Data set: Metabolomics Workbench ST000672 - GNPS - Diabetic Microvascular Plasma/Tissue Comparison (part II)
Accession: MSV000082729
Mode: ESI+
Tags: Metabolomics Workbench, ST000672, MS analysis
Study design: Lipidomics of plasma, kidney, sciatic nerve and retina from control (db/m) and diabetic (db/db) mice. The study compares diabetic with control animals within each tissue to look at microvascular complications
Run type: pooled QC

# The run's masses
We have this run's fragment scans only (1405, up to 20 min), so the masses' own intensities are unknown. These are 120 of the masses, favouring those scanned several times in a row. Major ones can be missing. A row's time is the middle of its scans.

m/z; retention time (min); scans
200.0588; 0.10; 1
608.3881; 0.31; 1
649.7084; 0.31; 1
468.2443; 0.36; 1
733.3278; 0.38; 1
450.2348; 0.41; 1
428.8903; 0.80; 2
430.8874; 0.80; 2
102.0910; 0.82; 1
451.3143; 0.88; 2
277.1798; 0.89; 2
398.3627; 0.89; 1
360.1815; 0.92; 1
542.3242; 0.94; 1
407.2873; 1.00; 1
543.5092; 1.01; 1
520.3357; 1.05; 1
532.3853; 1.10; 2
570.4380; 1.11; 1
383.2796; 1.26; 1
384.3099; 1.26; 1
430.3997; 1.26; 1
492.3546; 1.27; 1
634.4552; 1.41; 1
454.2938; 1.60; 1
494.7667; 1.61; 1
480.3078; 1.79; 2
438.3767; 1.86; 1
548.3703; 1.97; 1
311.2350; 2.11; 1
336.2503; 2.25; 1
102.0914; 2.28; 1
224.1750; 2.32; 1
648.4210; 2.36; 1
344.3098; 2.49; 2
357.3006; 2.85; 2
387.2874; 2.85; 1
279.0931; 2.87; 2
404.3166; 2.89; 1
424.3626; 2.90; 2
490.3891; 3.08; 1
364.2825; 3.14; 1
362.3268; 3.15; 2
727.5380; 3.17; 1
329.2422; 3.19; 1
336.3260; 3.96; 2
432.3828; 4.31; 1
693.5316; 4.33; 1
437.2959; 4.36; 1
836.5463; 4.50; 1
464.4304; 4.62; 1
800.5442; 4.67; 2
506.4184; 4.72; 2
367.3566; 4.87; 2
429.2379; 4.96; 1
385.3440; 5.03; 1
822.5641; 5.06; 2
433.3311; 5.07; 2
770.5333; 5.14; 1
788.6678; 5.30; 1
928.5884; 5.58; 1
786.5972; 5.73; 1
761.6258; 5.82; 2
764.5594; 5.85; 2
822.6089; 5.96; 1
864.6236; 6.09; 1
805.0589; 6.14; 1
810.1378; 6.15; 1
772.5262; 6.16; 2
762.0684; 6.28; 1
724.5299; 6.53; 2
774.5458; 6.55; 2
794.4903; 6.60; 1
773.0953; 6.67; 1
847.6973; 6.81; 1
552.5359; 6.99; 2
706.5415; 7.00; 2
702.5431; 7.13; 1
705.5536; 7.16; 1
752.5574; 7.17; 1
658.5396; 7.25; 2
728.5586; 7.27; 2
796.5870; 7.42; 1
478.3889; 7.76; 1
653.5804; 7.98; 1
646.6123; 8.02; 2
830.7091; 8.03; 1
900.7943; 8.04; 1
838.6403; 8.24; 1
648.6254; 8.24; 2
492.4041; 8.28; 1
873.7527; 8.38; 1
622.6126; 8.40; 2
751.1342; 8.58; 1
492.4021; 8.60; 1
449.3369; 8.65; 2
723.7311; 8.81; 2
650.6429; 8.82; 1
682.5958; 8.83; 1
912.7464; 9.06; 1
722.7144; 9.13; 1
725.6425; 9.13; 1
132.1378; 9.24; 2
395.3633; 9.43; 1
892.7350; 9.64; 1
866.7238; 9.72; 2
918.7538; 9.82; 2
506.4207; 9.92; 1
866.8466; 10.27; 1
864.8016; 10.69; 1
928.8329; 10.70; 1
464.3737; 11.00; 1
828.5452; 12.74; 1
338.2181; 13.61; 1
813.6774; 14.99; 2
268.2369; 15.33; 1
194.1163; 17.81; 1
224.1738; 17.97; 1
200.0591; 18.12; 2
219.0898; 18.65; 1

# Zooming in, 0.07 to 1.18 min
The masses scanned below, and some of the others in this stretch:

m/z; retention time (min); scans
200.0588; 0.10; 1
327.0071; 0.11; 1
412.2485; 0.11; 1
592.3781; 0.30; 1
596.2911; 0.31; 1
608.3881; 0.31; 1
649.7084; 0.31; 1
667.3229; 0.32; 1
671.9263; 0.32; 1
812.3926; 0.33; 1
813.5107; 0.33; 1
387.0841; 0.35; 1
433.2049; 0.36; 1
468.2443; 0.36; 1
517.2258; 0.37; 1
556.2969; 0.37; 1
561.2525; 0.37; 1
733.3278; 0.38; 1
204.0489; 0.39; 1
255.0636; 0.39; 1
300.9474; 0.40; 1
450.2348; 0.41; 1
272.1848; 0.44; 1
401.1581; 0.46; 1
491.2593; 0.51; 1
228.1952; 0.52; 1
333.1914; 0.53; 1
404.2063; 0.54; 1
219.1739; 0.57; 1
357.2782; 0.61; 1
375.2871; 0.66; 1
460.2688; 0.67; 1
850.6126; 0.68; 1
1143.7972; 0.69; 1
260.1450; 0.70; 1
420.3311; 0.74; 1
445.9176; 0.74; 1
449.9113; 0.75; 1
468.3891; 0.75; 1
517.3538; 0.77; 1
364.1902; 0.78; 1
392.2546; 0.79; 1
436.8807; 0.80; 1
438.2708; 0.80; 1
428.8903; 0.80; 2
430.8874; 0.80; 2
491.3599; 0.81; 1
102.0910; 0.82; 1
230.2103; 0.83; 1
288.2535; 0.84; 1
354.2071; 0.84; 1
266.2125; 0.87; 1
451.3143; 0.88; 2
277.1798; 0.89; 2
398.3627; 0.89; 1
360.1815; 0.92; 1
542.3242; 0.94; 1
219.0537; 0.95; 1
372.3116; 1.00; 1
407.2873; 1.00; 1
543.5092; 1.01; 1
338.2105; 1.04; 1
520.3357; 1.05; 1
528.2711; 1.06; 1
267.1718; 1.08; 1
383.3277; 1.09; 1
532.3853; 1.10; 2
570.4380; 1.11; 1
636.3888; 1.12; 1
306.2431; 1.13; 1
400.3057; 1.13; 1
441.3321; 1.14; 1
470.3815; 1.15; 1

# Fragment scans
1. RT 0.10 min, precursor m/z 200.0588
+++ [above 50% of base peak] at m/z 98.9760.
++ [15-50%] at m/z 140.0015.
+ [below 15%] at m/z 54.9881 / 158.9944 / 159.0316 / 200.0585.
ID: Probably not a sample metabolite as such: calcium adduct ion, CaC7H14NO3+.

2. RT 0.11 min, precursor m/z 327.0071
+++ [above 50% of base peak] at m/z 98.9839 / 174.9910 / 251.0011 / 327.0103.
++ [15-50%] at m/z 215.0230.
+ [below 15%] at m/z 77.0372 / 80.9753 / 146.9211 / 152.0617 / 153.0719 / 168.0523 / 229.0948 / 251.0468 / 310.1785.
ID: Ion formula C9H19Cl3O4P+; adduct and structure open. This scan alone may not settle the call.

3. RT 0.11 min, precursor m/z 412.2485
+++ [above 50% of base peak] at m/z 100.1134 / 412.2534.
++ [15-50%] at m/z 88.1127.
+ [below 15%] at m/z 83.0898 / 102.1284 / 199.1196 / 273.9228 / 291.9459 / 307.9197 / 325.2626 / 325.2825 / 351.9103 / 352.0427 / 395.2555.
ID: Low-mass fragments fit 102.1284 C6H16N+, 88.1127 C5H14N+.

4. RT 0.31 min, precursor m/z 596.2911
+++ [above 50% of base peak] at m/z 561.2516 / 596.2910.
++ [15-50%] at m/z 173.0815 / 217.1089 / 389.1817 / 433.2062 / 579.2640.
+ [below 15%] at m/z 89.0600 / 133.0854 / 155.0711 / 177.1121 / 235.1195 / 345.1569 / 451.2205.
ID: Ion formula probably C26H46NO14+.
Peak formulas, by exact mass: 89.0600 = C4H9O2+; 133.0854 = C6H13O3+; 155.0711 = C8H11O3+; 173.0815 = C8H13O4+; 177.1121 = C8H17O4+; 217.1089 = C13H15NO2+•; 389.1817 = C18H29O9+; 433.2062 = C20H33O10+; 451.2205 = C23H33NO8+•; 561.2516 = C26H41O13+ (H2O + NH3 lost); 579.2640 = C26H43O14+ (NH3 lost); 596.2910 = C26H46NO14+ precursor

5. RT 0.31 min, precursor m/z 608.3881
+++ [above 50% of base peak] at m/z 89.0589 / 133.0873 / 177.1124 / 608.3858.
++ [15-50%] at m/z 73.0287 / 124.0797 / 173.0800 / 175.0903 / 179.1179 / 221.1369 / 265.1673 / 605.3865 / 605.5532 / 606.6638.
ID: Ion formula probably C26H58NO14+.

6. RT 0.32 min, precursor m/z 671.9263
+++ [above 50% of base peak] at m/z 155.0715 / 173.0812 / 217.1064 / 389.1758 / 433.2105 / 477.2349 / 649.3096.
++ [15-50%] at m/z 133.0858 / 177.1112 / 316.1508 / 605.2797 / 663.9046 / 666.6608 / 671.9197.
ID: No annotation.

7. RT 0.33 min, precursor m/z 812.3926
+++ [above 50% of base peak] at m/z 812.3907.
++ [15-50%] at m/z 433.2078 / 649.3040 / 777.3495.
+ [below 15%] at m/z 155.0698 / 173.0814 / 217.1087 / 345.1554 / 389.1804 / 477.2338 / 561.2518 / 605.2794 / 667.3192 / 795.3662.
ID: Ion formula probably C36H62NO19+.
Peak formulas, by exact mass: 155.0698 = C8H11O3+; 173.0814 = C8H13O4+; 217.1087 = C13H15NO2+•; 345.1554 = C16H25O8+; 389.1804 = C18H29O9+; 433.2078 = C20H33O10+; 477.2338 = C22H37O11+; 561.2518 = C26H41O13+; 605.2794 = C28H45O14+; 649.3040 = C30H49O15+; 667.3192 = C30H51O16+; 795.3662 = C36H59O19+ (NH3 lost); 812.3907 = C36H62NO19+ precursor

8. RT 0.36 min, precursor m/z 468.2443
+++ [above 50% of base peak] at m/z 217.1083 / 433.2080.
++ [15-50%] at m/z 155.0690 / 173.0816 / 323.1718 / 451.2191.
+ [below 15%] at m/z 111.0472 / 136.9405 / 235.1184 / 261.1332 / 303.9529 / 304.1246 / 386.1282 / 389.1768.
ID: Precursor loses NH3 to 451.2191, H2O + NH3 to 433.2080.

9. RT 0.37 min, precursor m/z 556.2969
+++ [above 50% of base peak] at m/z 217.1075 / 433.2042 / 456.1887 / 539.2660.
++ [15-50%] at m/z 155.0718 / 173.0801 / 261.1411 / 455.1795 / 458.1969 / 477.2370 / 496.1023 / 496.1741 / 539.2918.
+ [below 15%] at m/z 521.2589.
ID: Ion formula C24H46NO13+; adduct and structure open. This scan alone may not settle the call.

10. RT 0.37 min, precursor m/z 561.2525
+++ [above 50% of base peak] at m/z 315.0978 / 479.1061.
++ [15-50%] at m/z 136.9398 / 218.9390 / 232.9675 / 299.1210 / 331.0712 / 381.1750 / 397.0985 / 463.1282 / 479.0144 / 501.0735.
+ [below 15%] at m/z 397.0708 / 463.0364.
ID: Ion formula probably C24H42NaO13+. Another ion of the same compound would help confirm this.

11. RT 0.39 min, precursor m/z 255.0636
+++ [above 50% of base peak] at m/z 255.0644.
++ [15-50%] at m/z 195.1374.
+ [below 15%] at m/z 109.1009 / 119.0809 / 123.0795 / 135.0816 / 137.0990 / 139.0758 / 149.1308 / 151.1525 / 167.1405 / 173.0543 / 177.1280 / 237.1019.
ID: Low-mass fragments fit 119.0809 C4H11N2O2+.

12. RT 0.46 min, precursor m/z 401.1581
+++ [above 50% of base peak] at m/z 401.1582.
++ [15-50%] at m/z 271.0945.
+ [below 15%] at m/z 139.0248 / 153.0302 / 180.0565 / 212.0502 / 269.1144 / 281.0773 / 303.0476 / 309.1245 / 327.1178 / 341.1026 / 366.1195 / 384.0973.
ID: Ion formula probably C20H26NaO7+.
Peak formulas, by exact mass: 153.0302 = C9H6NaO+; 180.0565 = C13H8O+•; 269.1144 = C15H18NaO3+; 271.0945 = C14H16NaO4+; 281.0773 = C15H14NaO4+; 303.0476 = C13H12NaO7+ (C7H14 lost); 401.1582 = C20H26NaO7+ precursor

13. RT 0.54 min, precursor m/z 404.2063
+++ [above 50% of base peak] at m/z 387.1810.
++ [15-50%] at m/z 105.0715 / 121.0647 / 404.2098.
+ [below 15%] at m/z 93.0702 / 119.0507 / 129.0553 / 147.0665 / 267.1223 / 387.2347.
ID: Likely formula C22H26O6 ([M+NH4]+, ion C22H30NO6+).
Peak formulas, by exact mass: 93.0702 = C7H9+; 121.0647 = C8H9O+; 267.1223 = C14H19O5+; 387.1810 = C22H27O6+ (NH3 lost); 404.2098 = C22H30NO6+ precursor
Candidates for C22H26O6 [M+NH4]+, with the chance of each: Cc1ccc(C2OC3COC(c4ccc(C)cc4)OC3C(C(O)CO)O2)cc1 (47%); Cc1cccc(C2OC3COC(c4cccc(C)c4)OC3C(C(O)CO)O2)c1 (6%); Cc1ccccc1C1OC2COC(c3ccccc3C)OC2C(C(O)CO)O1 (5%); Cc1ccc(C2OCC(C3OC(c4ccc(C)cc4)OC3C(O)CO)O2)cc1 (4%); other (38%)

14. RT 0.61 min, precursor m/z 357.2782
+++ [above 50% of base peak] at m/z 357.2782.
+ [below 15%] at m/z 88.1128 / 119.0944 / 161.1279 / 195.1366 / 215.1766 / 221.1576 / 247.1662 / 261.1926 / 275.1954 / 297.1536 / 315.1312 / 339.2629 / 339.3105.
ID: Ion formula probably C24H37O2+.

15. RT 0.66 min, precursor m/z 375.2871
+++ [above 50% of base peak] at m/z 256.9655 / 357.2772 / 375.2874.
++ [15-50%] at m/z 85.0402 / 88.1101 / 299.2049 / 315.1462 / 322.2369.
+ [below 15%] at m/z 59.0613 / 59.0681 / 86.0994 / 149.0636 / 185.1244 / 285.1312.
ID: Ion formula probably C22H40NaO3+. Another ion of the same compound would help confirm this.

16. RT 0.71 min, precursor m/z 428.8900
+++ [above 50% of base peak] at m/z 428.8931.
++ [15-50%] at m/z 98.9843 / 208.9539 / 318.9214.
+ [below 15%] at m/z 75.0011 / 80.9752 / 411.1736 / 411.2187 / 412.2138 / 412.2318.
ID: Ion formula C9H16Cl6O4P+; adduct and structure open. Likely class: Organic phosphoric acids and derivatives.
Peak formulas, by exact mass: 208.9539 = C3H8Cl2O4P+; 428.8931 = C9H16Cl6O4P+ precursor

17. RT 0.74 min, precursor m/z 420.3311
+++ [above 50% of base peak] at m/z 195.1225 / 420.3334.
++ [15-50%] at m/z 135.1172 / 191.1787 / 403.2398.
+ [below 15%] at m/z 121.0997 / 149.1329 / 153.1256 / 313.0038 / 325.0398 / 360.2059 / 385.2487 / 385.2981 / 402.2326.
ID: Low-mass fragments fit 149.1329 C11H17+, 135.1172 C10H15+.

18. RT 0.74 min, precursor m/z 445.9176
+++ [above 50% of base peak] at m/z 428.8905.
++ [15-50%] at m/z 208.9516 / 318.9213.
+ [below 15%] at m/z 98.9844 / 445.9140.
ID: [M+NH4]+ of C9H15Cl6O4P, probably Tris(1,3-dichloro-2-propyl) phosphate, O=P(OC(CCl)CCl)(OC(CCl)CCl)OC(CCl)CCl. Likely class: Organic phosphoric acids and derivatives.
Peak formulas, by exact mass: 428.8905 = C9H16Cl6O4P+ (NH3 lost); 445.9140 = C9H19Cl6NO4P+ precursor
Candidates for C9H15Cl6O4P [M+NH4]+, with the chance of each: Tris(1,3-dichloro-2-propyl) phosphate, O=P(OC(CCl)CCl)(OC(CCl)CCl)OC(CCl)CCl (74%); tris(2,3-dichloropropyl) phosphate, O=P(OCC(Cl)CCl)(OCC(Cl)CCl)OCC(Cl)CCl (7%); other (19%)

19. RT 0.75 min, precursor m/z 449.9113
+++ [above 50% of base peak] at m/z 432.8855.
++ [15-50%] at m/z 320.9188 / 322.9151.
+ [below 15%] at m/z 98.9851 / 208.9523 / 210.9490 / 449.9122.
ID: Likely inorganic or metal-containing ion.

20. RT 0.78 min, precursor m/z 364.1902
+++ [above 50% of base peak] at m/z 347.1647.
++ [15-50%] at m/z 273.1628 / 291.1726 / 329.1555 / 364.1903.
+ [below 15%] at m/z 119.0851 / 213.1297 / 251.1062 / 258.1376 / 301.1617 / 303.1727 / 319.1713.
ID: Ion formula C23H26NO3+; adduct and structure open.
Peak formulas, by exact mass: 119.0851 = C9H11+; 251.1062 = C17H15O2+; 273.1628 = C21H21+ (C2H5NO3 lost); 303.1727 = C22H23O+ (CH3NO2 lost); 319.1713 = C22H23O2+ (CH3NO lost); 329.1555 = C23H21O2+ (H2O + NH3 lost); 347.1647 = C23H23O3+ (NH3 lost); 364.1903 = C23H26NO3+ precursor

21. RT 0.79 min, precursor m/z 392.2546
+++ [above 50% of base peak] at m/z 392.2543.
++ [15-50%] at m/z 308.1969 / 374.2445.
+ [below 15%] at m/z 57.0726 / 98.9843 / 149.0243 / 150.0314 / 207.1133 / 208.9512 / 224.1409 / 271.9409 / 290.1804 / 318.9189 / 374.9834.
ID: Likely formula C21H33N3O4 ([M+H]+, ion C21H34N3O4+). Likely class: Benzene and substituted derivatives.
Peak formulas, by exact mass: 149.0243 = C8H5O3+; 207.1133 = C11H15N2O2+; 224.1409 = C13H20O3+•; 308.1969 = C16H26N3O3+ (C5H8O lost); 374.2445 = C21H32N3O3+ (H2O lost); 392.2543 = C21H34N3O4+ precursor
Candidates for C21H33N3O4 [M+H]+, with the chance of each: CC(C)(C)C(=O)Nc1cc(NC(=O)C(C)(C)C)c(O)c(NC(=O)C(C)(C)C)c1 (in silico) (4%); CC(C)CC(=O)Nc1cc(NC(=O)CC(C)C)c(O)c(NC(=O)CC(C)C)c1 (in silico) (4%); CCCCC(=O)Nc1cc(NC(=O)CCCC)c(O)c(NC(=O)CCCC)c1 (in silico) (3%); other (89%)

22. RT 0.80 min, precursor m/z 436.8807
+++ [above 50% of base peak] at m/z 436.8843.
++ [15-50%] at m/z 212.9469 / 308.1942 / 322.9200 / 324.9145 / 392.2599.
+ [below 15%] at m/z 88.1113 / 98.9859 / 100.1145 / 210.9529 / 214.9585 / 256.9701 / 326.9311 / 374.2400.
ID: Likely inorganic or metal-containing ion. This scan alone may not settle the call.

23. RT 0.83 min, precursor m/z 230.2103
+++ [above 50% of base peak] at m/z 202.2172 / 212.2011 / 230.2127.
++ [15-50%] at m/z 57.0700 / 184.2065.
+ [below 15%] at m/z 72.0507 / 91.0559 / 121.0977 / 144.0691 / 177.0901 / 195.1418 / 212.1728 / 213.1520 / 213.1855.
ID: Likely formula C13H27NO2 ([M+H]+, ion C13H28NO2+).
Peak formulas, by exact mass: 57.0700 = C4H9+; 184.2065 = C12H26N+ (CH2O2 lost); 202.2172 = C12H28NO+ (CO lost); 212.2011 = C13H26NO+ (H2O lost); 213.1855 = C13H25O2+ (NH3 lost); 230.2127 = C13H28NO2+ precursor

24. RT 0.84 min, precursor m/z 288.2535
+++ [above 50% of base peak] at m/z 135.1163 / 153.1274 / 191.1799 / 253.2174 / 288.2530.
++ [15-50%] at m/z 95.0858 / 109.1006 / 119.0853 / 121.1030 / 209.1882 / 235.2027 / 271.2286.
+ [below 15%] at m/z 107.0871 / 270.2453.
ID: Ion formula C16H34NO3+; adduct and structure open.
Peak formulas, by exact mass: 95.0858 = C7H11+; 109.1006 = C8H13+; 119.0853 = C9H11+; 135.1163 = C10H15+; 153.1274 = C10H17O+; 191.1799 = C14H23+; 253.2174 = C16H29O2+ (H2O + NH3 lost); 288.2530 = C16H34NO3+ precursor

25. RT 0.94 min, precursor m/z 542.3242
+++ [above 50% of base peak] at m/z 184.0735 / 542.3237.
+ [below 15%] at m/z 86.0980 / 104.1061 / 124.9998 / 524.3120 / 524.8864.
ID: LPC 20:5, C28H48NO7P, [M+H]+; lysophosphatidylcholine by its class-specific fragments.
Peak formulas, by exact mass: 124.9998 = C2H6O4P+; 184.0735 = C5H15NO4P+; 524.3120 = C28H47NO6P+ (H2O lost); 542.3237 = C28H49NO7P+ precursor

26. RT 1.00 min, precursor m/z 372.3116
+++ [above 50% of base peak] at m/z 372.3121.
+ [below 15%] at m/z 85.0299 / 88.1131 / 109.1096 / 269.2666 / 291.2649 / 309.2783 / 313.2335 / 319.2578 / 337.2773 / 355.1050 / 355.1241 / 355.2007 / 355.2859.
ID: Ion formula probably C21H42NO4+.

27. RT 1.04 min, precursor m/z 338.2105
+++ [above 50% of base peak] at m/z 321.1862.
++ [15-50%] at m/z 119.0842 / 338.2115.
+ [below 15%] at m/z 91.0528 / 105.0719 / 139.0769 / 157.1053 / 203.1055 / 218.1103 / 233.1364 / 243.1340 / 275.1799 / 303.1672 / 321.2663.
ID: Formula candidates: C22H28NO2+ 0.75. The first would be C22H27NO2 as [M+H]+.

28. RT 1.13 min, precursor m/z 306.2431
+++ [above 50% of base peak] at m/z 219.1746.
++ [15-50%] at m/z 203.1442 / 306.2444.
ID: Ion formula C19H32NO2+; adduct and structure open. Likely class: Benzene and substituted derivatives.
Peak formulas, by exact mass: 203.1442 = C14H19O+; 219.1746 = C15H23O+ (C4H9NO lost); 306.2444 = C19H32NO2+ precursor

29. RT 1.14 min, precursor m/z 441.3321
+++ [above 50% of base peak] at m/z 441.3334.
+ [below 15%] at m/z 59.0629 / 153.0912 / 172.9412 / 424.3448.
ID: Ion formula C24H45N2O5+; adduct and structure open. Another ion of the same compound would help confirm this.

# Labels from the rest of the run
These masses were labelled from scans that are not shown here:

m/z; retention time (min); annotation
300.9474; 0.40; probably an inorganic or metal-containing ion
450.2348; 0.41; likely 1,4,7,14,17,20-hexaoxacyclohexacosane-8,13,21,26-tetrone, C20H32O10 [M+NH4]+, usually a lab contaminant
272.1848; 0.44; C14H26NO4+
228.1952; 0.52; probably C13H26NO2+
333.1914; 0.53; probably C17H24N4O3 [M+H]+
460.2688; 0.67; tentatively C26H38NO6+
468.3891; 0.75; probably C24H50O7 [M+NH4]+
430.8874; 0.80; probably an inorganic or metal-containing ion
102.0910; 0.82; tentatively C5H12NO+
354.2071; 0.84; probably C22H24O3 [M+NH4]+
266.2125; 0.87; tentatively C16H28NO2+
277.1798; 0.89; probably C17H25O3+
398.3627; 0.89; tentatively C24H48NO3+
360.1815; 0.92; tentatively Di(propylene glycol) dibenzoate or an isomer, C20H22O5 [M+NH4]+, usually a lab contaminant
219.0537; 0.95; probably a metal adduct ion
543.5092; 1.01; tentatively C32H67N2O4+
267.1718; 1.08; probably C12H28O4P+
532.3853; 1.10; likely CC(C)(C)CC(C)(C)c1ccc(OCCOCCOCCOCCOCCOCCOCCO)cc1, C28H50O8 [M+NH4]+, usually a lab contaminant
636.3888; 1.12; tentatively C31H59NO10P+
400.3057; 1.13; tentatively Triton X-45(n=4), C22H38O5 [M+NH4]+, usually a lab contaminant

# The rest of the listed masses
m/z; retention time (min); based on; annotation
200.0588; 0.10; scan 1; probably a calcium adduct ion
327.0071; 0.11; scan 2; probably C9H19Cl3O4P+
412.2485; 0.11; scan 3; not assigned
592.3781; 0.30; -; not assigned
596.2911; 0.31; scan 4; tentatively C26H46NO14+
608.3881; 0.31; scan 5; tentatively C26H58NO14+
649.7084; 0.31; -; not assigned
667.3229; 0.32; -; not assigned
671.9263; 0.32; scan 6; not assigned
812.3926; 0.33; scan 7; tentatively C36H62NO19+
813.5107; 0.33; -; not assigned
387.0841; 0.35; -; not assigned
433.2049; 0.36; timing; probably [M+H]+ of the molecule that gives 450.2348 (C20H32O10), usually a lab contaminant
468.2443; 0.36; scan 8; not assigned
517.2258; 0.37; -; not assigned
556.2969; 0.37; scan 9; probably C24H46NO13+
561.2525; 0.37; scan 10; tentatively C24H42NaO13+
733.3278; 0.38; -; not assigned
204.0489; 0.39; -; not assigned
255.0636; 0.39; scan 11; not assigned
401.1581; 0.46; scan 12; tentatively C20H26NaO7+
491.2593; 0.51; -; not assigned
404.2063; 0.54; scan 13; probably C22H26O6 [M+NH4]+
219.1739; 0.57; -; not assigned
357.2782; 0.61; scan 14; tentatively C24H37O2+
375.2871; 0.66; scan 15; tentatively C22H40NaO3+
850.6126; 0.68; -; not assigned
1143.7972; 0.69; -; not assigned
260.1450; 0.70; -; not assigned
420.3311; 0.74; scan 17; not assigned
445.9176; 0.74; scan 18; likely Tris(1,3-dichloro-2-propyl) phosphate, C9H15Cl6O4P [M+NH4]+, usually a lab contaminant
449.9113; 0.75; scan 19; probably an inorganic or metal-containing ion
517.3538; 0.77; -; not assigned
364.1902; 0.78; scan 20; C23H26NO3+
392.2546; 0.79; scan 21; probably C21H33N3O4 [M+H]+
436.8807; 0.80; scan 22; probably an inorganic or metal-containing ion
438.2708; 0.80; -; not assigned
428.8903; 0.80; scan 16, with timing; probably [M+H]+ of the molecule that gives 445.9176 (likely Tris(1,3-dichloro-2-propyl) phosphate), usually a lab contaminant
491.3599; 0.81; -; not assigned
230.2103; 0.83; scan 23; probably C13H27NO2 [M+H]+
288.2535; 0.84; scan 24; C16H34NO3+
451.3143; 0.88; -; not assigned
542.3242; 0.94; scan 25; LPC 20:5, C28H48NO7P [M+H]+
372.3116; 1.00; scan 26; tentatively C21H42NO4+
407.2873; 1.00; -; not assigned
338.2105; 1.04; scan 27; not assigned
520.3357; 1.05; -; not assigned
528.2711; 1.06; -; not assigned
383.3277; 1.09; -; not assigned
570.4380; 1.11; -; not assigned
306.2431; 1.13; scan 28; C19H32NO2+
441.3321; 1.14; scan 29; probably C24H45N2O5+
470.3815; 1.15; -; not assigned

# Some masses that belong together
- At 0.41 min, 2 masses probably come from one molecule, likely 1,4,7,14,17,20-hexaoxacyclohexacosane-8,13,21,26-tetrone (C20H32O10), usually a lab contaminant: 450.2348 [M+NH4]+ and 433.2049 [M+H]+.
- At 0.74 min, 2 masses probably come from one molecule, likely Tris(1,3-dichloro-2-propyl) phosphate (C9H15Cl6O4P), usually a lab contaminant: 445.9176 [M+NH4]+ and 428.8903 [M+H]+.